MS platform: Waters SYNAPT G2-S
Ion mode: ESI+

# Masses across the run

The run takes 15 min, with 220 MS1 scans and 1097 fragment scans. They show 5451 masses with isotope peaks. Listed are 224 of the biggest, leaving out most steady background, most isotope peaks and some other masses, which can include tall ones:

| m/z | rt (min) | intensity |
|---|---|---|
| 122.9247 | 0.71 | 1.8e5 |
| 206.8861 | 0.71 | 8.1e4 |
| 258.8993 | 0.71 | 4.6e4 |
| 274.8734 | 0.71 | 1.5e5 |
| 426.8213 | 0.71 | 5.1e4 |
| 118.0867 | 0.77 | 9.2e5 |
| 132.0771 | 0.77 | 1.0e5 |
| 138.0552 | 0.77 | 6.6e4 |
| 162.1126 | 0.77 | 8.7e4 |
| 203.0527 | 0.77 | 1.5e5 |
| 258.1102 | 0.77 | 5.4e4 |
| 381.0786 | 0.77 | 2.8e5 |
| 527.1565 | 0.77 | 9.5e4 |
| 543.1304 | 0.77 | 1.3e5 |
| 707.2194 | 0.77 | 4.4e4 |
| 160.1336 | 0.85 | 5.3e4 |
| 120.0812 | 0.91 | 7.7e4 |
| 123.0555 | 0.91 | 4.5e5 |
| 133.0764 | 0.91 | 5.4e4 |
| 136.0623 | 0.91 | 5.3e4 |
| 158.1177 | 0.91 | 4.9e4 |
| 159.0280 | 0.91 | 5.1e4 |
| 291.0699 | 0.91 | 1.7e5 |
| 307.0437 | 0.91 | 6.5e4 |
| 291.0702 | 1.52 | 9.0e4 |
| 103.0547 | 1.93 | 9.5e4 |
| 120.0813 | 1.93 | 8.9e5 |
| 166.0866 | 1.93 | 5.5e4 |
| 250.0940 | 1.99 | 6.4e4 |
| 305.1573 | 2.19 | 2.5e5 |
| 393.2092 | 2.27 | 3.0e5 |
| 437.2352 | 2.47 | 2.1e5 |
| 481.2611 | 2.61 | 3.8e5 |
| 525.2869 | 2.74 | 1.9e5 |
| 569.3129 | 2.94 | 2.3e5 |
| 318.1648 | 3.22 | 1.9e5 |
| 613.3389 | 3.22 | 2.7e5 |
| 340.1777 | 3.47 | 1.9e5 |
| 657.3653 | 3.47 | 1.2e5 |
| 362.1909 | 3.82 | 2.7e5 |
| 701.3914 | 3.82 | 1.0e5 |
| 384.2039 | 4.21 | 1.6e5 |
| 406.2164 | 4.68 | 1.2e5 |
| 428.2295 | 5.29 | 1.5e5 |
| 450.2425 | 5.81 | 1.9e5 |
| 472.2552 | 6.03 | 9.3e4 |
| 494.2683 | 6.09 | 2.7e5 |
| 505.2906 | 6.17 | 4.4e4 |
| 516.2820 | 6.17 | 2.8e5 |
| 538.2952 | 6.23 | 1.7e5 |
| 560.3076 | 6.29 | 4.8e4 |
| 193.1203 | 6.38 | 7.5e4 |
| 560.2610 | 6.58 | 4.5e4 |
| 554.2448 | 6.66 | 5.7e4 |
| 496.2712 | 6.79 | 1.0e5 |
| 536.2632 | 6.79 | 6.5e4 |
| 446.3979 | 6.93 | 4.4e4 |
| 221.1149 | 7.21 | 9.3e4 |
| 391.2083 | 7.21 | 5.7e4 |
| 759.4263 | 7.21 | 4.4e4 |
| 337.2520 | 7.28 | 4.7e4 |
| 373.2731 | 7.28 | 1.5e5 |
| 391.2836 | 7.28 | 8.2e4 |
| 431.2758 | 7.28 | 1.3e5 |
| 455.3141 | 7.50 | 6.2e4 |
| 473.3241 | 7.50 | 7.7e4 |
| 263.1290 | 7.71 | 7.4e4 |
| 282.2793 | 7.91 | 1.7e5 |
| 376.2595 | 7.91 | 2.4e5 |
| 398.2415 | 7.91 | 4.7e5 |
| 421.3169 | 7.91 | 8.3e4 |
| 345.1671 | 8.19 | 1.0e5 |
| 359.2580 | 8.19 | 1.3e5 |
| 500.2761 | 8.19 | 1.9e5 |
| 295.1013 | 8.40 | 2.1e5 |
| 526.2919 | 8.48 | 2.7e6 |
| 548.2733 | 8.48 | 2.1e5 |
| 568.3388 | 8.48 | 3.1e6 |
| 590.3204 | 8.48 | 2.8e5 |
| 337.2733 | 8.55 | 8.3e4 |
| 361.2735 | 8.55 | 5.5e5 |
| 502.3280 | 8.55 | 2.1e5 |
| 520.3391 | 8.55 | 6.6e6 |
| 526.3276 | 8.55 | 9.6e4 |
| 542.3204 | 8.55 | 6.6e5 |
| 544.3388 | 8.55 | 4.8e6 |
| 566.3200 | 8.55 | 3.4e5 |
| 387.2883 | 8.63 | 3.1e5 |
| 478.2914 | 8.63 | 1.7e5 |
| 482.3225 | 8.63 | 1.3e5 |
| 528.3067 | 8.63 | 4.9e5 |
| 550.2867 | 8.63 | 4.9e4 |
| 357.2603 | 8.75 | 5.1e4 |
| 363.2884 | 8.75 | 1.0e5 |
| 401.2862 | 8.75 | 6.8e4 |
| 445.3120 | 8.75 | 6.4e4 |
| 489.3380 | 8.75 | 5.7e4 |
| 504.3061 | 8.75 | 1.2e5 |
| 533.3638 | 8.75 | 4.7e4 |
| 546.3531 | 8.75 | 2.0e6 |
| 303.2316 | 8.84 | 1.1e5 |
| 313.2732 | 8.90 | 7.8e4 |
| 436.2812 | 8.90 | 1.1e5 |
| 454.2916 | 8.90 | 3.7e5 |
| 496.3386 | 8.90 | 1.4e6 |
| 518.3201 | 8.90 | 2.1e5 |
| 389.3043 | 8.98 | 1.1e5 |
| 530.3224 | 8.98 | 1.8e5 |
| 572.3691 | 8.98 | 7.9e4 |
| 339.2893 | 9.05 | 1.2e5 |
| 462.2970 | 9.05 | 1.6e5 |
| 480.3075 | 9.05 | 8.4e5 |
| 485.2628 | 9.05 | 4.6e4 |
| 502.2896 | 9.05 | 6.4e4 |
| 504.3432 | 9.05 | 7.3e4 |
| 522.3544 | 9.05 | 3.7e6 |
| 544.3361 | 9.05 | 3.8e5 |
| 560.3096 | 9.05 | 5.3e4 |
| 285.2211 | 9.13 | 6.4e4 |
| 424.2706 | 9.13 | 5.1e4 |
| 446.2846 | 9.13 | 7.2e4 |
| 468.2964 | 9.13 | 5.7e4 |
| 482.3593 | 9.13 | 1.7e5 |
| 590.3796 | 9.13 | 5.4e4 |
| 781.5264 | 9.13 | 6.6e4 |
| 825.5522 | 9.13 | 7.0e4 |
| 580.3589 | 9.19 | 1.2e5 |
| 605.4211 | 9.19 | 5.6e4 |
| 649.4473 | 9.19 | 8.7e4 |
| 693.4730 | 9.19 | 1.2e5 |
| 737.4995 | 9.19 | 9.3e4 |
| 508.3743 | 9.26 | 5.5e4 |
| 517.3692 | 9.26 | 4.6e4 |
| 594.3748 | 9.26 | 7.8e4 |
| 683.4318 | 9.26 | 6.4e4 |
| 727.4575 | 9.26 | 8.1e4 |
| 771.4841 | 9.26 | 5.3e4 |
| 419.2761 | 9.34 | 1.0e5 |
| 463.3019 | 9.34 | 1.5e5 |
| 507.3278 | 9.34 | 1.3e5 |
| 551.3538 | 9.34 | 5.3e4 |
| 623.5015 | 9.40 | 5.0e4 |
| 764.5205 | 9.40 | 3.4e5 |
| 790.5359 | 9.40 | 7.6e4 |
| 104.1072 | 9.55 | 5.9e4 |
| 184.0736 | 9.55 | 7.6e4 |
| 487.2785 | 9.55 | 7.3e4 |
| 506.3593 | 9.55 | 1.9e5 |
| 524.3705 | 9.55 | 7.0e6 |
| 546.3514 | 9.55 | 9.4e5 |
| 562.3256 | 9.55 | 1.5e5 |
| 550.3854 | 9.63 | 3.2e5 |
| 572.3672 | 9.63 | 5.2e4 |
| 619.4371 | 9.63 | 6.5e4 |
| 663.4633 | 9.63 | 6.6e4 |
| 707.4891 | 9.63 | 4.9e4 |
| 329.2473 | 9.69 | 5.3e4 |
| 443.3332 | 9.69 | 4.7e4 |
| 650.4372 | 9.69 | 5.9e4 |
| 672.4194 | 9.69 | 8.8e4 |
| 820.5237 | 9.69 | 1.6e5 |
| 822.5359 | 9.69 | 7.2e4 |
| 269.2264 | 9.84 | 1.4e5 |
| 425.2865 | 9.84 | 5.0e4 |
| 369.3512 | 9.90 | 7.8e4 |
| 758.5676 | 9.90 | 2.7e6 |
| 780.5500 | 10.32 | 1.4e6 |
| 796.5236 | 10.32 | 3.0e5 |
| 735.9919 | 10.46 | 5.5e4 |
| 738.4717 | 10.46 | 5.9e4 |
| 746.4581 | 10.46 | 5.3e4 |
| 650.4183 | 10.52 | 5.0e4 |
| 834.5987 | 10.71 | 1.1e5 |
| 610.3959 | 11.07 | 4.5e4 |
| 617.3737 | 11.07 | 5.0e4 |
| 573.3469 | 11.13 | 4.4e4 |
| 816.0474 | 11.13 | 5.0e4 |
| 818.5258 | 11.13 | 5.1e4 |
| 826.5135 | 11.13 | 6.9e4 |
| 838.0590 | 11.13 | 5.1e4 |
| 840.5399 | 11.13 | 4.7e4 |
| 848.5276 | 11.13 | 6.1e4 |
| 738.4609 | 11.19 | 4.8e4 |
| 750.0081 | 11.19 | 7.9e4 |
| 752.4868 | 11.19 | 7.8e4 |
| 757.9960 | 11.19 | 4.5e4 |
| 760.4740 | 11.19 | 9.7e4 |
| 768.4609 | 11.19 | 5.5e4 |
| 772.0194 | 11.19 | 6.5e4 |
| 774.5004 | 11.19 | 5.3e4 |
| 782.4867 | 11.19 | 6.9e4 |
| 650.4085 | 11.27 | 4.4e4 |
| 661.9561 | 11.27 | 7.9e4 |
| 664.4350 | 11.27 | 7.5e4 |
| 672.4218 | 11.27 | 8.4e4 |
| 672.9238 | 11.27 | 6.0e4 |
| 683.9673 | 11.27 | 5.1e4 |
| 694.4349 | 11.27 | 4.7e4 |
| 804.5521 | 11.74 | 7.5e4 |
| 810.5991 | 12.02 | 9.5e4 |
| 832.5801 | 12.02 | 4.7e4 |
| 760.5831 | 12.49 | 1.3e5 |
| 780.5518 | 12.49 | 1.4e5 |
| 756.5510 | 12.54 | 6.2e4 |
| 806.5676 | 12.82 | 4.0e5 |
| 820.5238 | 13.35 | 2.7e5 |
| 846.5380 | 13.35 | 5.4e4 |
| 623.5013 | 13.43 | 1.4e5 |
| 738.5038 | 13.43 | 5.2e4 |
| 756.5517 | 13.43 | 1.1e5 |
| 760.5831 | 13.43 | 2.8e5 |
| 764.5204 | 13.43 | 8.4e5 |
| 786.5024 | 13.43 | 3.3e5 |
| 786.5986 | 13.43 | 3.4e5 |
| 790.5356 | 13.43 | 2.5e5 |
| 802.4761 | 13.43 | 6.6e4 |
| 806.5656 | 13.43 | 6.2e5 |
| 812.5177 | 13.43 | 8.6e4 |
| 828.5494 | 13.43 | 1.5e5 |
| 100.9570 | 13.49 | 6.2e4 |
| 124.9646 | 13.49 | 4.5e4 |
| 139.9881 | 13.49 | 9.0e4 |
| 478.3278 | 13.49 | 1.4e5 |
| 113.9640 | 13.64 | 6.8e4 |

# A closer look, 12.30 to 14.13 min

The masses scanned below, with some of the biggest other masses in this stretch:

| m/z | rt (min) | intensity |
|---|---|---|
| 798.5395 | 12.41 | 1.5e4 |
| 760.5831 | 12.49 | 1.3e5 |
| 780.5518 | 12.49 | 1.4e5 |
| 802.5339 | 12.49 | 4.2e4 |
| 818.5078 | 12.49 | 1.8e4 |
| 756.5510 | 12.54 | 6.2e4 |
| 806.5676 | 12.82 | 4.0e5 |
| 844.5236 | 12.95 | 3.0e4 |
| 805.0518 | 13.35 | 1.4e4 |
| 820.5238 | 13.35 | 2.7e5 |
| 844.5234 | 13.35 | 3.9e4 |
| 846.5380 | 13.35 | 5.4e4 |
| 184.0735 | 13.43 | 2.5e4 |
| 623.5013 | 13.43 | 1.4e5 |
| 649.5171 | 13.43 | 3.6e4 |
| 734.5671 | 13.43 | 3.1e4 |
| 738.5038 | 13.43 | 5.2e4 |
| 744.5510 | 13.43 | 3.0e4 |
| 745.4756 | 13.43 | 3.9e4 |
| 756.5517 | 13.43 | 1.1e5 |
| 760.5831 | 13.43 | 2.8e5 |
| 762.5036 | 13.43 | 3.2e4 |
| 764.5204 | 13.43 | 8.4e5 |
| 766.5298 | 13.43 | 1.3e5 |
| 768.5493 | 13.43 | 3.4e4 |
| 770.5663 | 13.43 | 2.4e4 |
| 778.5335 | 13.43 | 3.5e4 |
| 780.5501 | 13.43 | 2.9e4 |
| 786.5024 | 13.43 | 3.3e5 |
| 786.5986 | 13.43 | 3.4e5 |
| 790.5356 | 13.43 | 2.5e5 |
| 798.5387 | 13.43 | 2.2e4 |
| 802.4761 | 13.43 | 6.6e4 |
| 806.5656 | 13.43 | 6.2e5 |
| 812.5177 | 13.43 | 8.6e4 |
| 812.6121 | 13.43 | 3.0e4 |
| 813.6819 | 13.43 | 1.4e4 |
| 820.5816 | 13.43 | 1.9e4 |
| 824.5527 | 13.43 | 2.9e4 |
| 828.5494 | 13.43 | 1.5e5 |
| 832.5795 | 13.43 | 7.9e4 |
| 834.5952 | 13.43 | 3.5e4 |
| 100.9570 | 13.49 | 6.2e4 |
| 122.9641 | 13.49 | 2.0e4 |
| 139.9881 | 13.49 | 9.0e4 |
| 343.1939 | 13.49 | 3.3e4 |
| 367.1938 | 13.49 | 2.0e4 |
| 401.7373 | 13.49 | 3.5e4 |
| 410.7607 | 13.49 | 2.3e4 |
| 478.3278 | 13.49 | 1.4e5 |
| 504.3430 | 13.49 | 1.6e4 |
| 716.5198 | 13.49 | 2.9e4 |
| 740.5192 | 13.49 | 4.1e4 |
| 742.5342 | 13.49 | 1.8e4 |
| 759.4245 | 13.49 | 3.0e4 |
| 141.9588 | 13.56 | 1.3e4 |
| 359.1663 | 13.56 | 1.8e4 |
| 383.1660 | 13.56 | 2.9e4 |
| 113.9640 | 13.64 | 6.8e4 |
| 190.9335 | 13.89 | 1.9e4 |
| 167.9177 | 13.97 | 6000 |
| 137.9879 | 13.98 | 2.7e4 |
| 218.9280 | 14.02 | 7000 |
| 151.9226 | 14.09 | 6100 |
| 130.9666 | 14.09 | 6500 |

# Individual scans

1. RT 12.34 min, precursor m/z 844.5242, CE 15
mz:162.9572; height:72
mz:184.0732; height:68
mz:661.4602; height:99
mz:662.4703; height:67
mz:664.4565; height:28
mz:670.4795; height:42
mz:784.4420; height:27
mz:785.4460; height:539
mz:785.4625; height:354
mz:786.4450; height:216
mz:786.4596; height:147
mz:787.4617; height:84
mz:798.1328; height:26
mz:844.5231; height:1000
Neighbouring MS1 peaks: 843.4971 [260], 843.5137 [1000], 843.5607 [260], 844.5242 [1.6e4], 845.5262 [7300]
Ion formula probably C46H80KNO8P+. This ion alone may not settle the call.

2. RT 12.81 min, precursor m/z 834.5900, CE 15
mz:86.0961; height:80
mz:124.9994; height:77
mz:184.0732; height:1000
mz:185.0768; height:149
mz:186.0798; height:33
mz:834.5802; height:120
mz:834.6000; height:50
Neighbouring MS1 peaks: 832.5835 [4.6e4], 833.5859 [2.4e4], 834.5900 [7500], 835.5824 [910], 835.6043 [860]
Lipid PC 40:7 (C48H82NO8P, [M+H]+); chains and positions are not fixed. What was isolated is the M+2 isotope of that ion.

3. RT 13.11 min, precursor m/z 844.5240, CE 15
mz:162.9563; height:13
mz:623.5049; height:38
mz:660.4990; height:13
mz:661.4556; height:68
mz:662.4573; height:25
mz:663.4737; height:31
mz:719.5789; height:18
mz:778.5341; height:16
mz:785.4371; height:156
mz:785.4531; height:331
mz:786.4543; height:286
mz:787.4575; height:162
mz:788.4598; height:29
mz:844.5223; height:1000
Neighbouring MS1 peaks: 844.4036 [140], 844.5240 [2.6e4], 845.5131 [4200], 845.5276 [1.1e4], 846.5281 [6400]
Probably PC 38:6, C46H80NO8P, as [M+K]+. This ion alone may not settle the call.
Peaks:
- 844.5223 = precursor
- 787.4575 = C42H71KNO8P+•
- 786.4543 = C42H70KNO8P+ loss of C4H10
- 785.4531 = C43H71KO8P+ loss of C3H9N
- 719.5789 = C44H80O5P+

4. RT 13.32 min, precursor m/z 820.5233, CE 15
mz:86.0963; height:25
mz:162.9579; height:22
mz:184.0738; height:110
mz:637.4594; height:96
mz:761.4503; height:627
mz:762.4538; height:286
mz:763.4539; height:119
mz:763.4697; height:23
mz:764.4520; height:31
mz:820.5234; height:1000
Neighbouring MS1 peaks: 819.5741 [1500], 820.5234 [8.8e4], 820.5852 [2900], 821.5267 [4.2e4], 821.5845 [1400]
Ion formula probably C42H81KNNaO8P+. This ion alone may not settle the call.
Peaks:
- 820.5234 = precursor
- 761.4503 = C39H72KNaO8P+ loss of C3H9N

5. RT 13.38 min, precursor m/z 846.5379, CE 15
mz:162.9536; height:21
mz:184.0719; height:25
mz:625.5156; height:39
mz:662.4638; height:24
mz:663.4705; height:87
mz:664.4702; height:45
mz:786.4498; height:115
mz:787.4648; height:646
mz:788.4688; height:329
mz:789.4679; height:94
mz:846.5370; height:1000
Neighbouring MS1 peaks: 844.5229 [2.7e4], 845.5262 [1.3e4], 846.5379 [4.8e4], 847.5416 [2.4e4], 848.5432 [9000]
Probably PC 38:5, C46H82NO8P, as [M+K]+. This ion alone may not settle the call.
Peaks:
- 846.5370 = precursor
- 789.4679 = C42H73KNO8P+•
- 788.4688 = C42H72KNO8P+ loss of C4H10
- 787.4648 = C43H73KO8P+ loss of C3H9N

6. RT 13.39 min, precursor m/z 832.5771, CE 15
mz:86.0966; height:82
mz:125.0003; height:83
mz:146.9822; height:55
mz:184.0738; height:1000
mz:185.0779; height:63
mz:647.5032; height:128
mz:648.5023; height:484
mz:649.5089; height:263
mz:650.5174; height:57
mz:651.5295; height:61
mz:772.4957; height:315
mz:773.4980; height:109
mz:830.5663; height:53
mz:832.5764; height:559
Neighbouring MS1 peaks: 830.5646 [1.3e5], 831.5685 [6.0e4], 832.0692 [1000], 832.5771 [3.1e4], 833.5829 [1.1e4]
Ion formula probably C46H82NNaO8P+. What was isolated is the M+2 isotope of that ion.

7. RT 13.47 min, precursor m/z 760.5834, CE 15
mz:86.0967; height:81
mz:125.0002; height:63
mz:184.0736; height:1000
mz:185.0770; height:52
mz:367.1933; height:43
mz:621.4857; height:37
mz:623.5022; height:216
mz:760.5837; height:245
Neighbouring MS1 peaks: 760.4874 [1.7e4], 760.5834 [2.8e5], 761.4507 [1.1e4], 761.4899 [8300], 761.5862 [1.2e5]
Lipid: PC 34:1 (C42H82NO8P, [M+H]+). Sum composition; the individual chains are not resolved.
Peaks:
- 760.5837 = precursor
- 184.0736 = C5H15NO4P+
- 125.0002 = C2H6O4P+
- 86.0967 = C5H12N+

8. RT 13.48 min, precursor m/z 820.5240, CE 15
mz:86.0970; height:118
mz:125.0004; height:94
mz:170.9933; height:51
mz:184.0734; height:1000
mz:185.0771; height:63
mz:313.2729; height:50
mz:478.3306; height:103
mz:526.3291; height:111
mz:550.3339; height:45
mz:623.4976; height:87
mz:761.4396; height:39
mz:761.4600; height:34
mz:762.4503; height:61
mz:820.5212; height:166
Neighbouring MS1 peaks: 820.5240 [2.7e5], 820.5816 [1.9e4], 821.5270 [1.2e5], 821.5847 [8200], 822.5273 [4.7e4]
Ion formula C42H81KNNaO8P+; adduct and structure open. This ion alone may not settle the call.
Peaks:
- 820.5212 = precursor
- 762.4503 = C38H71KNNaO8P+ loss of C4H10
- 313.2729 = C19H37O3+
- 86.0970 = C5H12N+

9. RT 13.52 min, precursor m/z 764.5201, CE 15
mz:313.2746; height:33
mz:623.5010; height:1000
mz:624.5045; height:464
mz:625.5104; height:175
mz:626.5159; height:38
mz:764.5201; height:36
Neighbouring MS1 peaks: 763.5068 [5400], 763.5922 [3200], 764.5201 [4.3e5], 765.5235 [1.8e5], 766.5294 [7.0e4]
Lipid: PE 38:6 (C43H74NO8P, [M+H]+). Only the total of carbons and double bonds is known.

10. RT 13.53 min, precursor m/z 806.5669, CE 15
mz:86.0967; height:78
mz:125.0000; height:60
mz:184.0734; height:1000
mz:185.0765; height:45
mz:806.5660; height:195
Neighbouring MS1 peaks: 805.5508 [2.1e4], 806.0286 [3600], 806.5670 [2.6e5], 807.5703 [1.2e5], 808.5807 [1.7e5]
Level 3: PC 38:6 | C46H80NO8P | [M+H]+.
Peaks:
- 806.5660 = precursor
- 184.0734 = C5H15NO4P+
- 125.0000 = C2H6O4P+
- 86.0967 = C5H12N+

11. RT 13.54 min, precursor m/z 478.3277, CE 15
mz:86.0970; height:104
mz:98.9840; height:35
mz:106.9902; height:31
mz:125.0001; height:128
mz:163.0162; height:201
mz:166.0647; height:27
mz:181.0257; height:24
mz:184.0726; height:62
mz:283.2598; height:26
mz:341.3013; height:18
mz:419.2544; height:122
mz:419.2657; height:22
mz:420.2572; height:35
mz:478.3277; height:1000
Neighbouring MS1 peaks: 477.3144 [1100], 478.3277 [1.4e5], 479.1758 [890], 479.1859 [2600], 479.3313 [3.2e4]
Probably LPC 16:0, C24H50NO7P, as [M+H-H2O]+.
Peaks:
- 478.3277 = precursor
- 419.2544 = C21H40O6P+ loss of C3H9N
- 184.0726 = C5H15NO4P+
- 181.0257 = C5H10O5P+
- 166.0647 = C12H8N+
- 163.0162 = C5H8O4P+
- 125.0001 = C2H6O4P+
- 106.9902 = C2H4O3P+
- 98.9840 = H4O4P+
- 86.0970 = C5H12N+

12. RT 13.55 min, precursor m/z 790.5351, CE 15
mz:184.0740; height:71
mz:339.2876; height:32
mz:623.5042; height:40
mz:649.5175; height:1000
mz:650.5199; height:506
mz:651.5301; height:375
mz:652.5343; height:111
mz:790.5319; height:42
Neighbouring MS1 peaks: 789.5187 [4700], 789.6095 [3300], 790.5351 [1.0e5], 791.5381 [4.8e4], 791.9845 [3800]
Ion formula C45H77NO8P+; adduct and structure open.

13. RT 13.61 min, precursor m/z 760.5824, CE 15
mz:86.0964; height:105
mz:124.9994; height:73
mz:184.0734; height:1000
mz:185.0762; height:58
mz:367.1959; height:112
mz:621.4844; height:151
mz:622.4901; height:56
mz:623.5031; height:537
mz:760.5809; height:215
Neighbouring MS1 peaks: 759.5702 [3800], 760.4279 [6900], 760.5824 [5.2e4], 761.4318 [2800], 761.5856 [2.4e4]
phosphatidylcholine; PC 34:1; C42H82NO8P; [M+H]+. Sum composition; the individual chains are not resolved.
Peaks:
- 760.5809 = precursor
- 621.4844 = C34H70O7P+
- 184.0734 = C5H15NO4P+
- 124.9994 = C2H6O4P+
- 86.0964 = C5H12N+

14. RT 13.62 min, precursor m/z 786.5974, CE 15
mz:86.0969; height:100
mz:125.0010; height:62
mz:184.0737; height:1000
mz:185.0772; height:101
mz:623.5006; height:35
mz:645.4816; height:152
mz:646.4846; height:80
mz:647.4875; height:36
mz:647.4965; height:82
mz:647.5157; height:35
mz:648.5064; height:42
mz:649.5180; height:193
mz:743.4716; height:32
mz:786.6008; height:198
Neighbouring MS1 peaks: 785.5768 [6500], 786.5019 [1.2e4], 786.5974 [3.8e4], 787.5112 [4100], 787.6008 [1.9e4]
phosphatidylcholine; PC 36:2; C44H84NO8P; [M+H]+. Sum composition; the individual chains are not resolved.
Peaks:
- 786.6008 = precursor
- 646.4846 = C35H69NO7P+
- 184.0737 = C5H15NO4P+
- 125.0010 = C2H6O4P+
- 86.0969 = C5H12N+

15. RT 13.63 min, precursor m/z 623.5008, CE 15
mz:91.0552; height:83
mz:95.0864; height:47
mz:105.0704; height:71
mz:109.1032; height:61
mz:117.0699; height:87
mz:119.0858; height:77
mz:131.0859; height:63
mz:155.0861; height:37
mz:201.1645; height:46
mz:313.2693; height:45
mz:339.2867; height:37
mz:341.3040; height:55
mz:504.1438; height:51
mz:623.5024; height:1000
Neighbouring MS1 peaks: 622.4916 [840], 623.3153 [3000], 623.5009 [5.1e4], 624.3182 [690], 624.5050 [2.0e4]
Appears at about the same time as scan 7, whose fragments include this mass, so it may be a piece formed before the scan. Going by this scan only: Ion formula probably C41H67O4+.

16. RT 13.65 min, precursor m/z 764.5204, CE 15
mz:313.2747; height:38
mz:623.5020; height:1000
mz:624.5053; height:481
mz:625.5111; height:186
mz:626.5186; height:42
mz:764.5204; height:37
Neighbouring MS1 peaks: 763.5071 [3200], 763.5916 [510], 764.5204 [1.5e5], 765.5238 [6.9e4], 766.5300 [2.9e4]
Lipid: PE 38:6 (C43H74NO8P, [M+H]+). Sum composition; the individual chains are not resolved.
Peaks:
- 764.5204 = precursor
- 626.5186 = C40H68NO4+

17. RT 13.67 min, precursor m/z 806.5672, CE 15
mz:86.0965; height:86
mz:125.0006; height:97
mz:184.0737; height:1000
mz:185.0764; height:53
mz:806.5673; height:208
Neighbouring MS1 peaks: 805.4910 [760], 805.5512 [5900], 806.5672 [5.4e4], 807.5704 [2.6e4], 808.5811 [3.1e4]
PC 38:6, C46H80NO8P, [M+H]+; phosphatidylcholine by its class-specific fragments.
Peaks:
- 806.5673 = precursor
- 184.0737 = C5H15NO4P+
- 125.0006 = C2H6O4P+
- 86.0965 = C5H12N+

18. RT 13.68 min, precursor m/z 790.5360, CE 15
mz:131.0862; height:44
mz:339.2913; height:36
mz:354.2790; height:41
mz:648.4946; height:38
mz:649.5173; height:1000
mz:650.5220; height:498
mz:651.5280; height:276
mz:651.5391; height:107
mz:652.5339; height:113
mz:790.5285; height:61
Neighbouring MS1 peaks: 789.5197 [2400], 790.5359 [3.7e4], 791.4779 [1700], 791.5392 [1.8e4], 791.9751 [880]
PE 40:7, C45H76NO8P, [M+H]+; phosphatidylethanolamine by its class-specific fragments. Only the total of carbons and double bonds is known.
Peaks:
- 651.5391 = C43H71O4+
- 131.0862 = C10H11+

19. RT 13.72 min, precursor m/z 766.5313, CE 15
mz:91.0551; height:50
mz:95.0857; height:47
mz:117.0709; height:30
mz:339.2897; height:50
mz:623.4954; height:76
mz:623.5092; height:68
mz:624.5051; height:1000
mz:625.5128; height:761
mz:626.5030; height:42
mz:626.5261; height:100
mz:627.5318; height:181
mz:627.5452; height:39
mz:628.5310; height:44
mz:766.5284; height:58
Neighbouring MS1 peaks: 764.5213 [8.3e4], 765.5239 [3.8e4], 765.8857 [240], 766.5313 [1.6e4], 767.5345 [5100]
Ion formula probably C43H75NO8P+. What was isolated is the M+2 isotope of that ion.

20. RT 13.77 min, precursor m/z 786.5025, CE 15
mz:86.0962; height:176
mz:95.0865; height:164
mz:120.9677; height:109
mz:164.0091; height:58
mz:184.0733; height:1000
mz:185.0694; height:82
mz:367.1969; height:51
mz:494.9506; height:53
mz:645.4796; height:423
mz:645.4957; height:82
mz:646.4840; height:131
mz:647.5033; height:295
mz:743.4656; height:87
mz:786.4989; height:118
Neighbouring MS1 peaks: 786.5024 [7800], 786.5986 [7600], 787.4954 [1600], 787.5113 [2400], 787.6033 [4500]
This mass peaks at the same time as that of scan 9, and the two masses fit one molecule, C43H74NO8P, as [M+H]+ there and [M+Na]+ here. So this ion is probably C43H74NNaO8P+.
Peaks:
- 786.4989 = precursor
- 743.4656 = C41H69NaO8P+ loss of C2H5N
- 164.0091 = C2H8NNaO4P+
- 95.0865 = C7H11+
- 86.0962 = C5H12N+

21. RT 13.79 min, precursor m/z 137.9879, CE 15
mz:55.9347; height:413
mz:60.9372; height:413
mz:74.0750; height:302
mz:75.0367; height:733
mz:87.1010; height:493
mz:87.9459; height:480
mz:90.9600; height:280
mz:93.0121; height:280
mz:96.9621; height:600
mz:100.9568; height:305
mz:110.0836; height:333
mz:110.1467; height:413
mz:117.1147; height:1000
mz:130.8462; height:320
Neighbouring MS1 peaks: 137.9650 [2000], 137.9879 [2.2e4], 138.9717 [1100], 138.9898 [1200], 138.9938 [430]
Likely inorganic or metal-containing ion. This scan alone may not settle the call.

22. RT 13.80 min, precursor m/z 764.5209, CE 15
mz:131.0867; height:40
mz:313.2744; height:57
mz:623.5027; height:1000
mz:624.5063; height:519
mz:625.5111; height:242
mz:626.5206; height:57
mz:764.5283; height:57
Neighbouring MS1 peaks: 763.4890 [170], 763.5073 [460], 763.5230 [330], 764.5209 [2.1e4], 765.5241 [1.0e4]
PE 38:6, C43H74NO8P, [M+H]+; phosphatidylethanolamine by its class-specific fragments.
Peaks:
- 764.5283 = precursor
- 313.2744 = C19H37O3+

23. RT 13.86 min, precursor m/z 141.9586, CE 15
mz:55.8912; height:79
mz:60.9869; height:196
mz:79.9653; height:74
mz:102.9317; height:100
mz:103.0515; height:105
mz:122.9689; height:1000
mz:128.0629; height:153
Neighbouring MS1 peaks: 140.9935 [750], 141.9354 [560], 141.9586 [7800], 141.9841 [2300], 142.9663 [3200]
Likely inorganic or metal-containing ion. This scan alone may not settle the call.

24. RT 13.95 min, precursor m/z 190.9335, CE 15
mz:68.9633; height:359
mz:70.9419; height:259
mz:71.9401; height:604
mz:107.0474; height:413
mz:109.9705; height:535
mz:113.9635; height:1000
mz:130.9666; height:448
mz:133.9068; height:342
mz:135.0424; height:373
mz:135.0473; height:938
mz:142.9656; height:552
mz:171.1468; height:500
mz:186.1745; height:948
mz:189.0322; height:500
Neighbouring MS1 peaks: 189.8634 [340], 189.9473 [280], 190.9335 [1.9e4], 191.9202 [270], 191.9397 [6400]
Likely inorganic or metal-containing ion. This scan alone may not settle the call.

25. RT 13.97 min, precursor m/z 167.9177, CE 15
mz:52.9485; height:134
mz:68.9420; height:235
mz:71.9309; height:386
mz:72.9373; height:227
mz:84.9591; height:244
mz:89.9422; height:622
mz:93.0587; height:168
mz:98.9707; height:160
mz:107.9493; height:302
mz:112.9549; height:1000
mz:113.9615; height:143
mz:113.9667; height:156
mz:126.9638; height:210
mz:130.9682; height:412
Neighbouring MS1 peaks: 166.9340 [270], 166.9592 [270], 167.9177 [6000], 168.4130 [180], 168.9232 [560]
Likely inorganic or metal-containing ion.

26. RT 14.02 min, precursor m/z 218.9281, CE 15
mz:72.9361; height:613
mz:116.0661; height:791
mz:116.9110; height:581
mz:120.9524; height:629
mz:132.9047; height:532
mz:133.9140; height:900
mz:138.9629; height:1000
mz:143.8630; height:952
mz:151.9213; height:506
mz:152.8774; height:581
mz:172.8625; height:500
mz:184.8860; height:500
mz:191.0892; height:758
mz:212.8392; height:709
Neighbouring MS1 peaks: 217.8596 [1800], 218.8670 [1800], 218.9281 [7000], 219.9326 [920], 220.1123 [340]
Precursor loses HPO3 to 138.9629, H3PO4 to 120.9524.

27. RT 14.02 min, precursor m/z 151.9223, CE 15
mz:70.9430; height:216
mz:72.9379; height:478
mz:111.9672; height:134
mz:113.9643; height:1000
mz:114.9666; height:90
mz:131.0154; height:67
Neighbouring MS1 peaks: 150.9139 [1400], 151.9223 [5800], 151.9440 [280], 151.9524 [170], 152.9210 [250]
Likely inorganic or metal-containing ion.

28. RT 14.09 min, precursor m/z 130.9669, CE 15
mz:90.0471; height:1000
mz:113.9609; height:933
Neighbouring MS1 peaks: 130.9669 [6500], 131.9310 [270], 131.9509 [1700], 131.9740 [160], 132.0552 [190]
Likely inorganic or metal-containing ion. This scan alone may not settle the call.

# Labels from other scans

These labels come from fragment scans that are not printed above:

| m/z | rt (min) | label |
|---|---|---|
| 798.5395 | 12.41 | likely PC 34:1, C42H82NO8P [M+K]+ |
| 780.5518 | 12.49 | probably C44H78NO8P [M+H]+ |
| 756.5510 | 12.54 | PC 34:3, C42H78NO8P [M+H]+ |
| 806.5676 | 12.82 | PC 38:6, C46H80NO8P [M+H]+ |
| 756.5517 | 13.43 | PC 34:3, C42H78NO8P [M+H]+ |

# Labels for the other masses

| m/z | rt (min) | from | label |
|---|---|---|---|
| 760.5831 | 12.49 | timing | probably [M+H]+ of the molecule that gives 798.5395 (likely PC 34:1) |
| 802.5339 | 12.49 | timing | probably [M+Na]+ of the molecule that gives 780.5518 (C44H78NO8P) |
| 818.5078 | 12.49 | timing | probably [M+K]+ of the molecule that gives 780.5518 (C44H78NO8P) |
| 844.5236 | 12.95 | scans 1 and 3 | likely PC 38:6, C46H80NO8P [M+K]+ |
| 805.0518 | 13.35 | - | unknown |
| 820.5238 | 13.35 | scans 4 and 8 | tentatively C42H81KNNaO8P+ |
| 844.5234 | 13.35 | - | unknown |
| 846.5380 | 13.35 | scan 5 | likely PC 38:5, C46H82NO8P [M+K]+ |
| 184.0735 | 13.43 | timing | probably an in-source fragment of the molecule that gives 806.5656 (PC 38:6) |
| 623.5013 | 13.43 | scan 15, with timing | C41H67O4+, probably an in-source fragment of the molecule that gives 760.5831 (PC 34:1) |
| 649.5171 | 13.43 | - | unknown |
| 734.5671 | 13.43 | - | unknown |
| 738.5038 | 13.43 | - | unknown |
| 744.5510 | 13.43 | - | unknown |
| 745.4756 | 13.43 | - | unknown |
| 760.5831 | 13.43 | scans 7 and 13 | PC 34:1, C42H82NO8P [M+H]+ |
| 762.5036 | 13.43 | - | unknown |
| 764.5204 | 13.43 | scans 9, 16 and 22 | PE 38:6, C43H74NO8P [M+H]+ |
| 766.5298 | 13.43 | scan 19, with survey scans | probably an isotope peak of 764.5204 |
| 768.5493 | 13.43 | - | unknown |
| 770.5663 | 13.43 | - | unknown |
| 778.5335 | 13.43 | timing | probably [M+Na]+ of the molecule that gives 756.5517 (PC 34:3) |
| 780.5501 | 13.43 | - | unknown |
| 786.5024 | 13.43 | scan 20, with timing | probably [M+Na]+ of the molecule that gives 764.5204 (PE 38:6) |
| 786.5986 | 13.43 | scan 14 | PC 36:2, C44H84NO8P [M+H]+ |
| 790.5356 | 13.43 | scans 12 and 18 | PE 40:7, C45H76NO8P [M+H]+ |
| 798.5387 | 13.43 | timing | probably [M+K]+ of the molecule that gives 760.5831 (PC 34:1) |
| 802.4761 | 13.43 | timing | probably [M+K]+ of the molecule that gives 764.5204 (PE 38:6) |
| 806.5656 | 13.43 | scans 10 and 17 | PC 38:6, C46H80NO8P [M+H]+ |
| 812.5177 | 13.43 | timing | probably [M+Na]+ of the molecule that gives 790.5356 (PE 40:7) |
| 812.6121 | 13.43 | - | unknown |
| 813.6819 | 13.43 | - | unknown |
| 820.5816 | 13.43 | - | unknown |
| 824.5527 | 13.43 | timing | probably [M+K]+ of the molecule that gives 786.5986 (PC 36:2) |
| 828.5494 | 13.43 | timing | probably [M+Na]+ of the molecule that gives 806.5656 (PC 38:6) |
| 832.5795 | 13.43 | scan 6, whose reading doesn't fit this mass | unknown |
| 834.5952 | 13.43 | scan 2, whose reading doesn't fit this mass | unknown |
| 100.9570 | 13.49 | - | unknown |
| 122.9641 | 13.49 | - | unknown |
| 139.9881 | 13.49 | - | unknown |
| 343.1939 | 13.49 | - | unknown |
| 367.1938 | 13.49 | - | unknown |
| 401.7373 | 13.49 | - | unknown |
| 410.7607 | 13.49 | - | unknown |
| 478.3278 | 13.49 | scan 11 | likely LPC 16:0, C24H50NO7P [M+H-H2O]+ |
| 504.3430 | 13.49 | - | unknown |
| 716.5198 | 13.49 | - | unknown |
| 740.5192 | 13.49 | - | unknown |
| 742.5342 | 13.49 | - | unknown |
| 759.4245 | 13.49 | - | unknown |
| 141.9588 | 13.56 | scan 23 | probably an inorganic or metal-containing ion |
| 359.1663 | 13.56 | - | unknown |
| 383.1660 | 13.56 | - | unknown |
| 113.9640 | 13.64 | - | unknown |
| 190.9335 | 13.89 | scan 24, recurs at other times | probably an inorganic or metal-containing ion (perhaps background, or a peak's tail) |
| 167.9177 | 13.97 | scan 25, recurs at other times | probably an inorganic or metal-containing ion (perhaps background, or a peak's tail) |
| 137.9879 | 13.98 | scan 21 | probably an inorganic or metal-containing ion |
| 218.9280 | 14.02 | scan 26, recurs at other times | unknown (perhaps background, or a peak's tail) |
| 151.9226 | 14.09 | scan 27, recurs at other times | probably an inorganic or metal-containing ion (perhaps background, or a peak's tail) |
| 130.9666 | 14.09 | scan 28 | probably an inorganic or metal-containing ion |

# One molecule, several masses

- At 12.41 min, 2 masses probably come from one molecule, likely PC 34:1 (C42H82NO8P): 798.5395 [M+K]+ and 760.5831 [M+H]+.
- At 12.49 min, 3 masses probably come from one molecule, C44H78NO8P: 780.5518 [M+H]+, 802.5339 [M+Na]+ and 818.5078 [M+K]+.
- At 13.43 min, 3 masses probably come from one molecule, PE 38:6 (C43H74NO8P): 764.5204 [M+H]+, 786.5024 [M+Na]+ and 802.4761 [M+K]+.
- At 13.43 min, 3 masses probably come from one molecule, PC 38:6 (C46H80NO8P): 806.5656 [M+H]+, 828.5494 [M+Na]+ and 184.0735 fragment.
- At 13.43 min, 2 masses probably come from one molecule, PC 36:2 (C44H84NO8P): 786.5986 [M+H]+ and 824.5527 [M+K]+.
- At 13.43 min, 3 masses probably come from one molecule, PC 34:1 (C42H82NO8P): 760.5831 [M+H]+, 798.5387 [M+K]+ and 623.5013 fragment.
- At 13.43 min, 2 masses probably come from one molecule, PE 40:7 (C45H76NO8P): 790.5356 [M+H]+ and 812.5177 [M+Na]+.
- At 13.43 min, 2 masses probably come from one molecule, PC 34:3 (C42H78NO8P): 756.5517 [M+H]+ and 778.5335 [M+Na]+.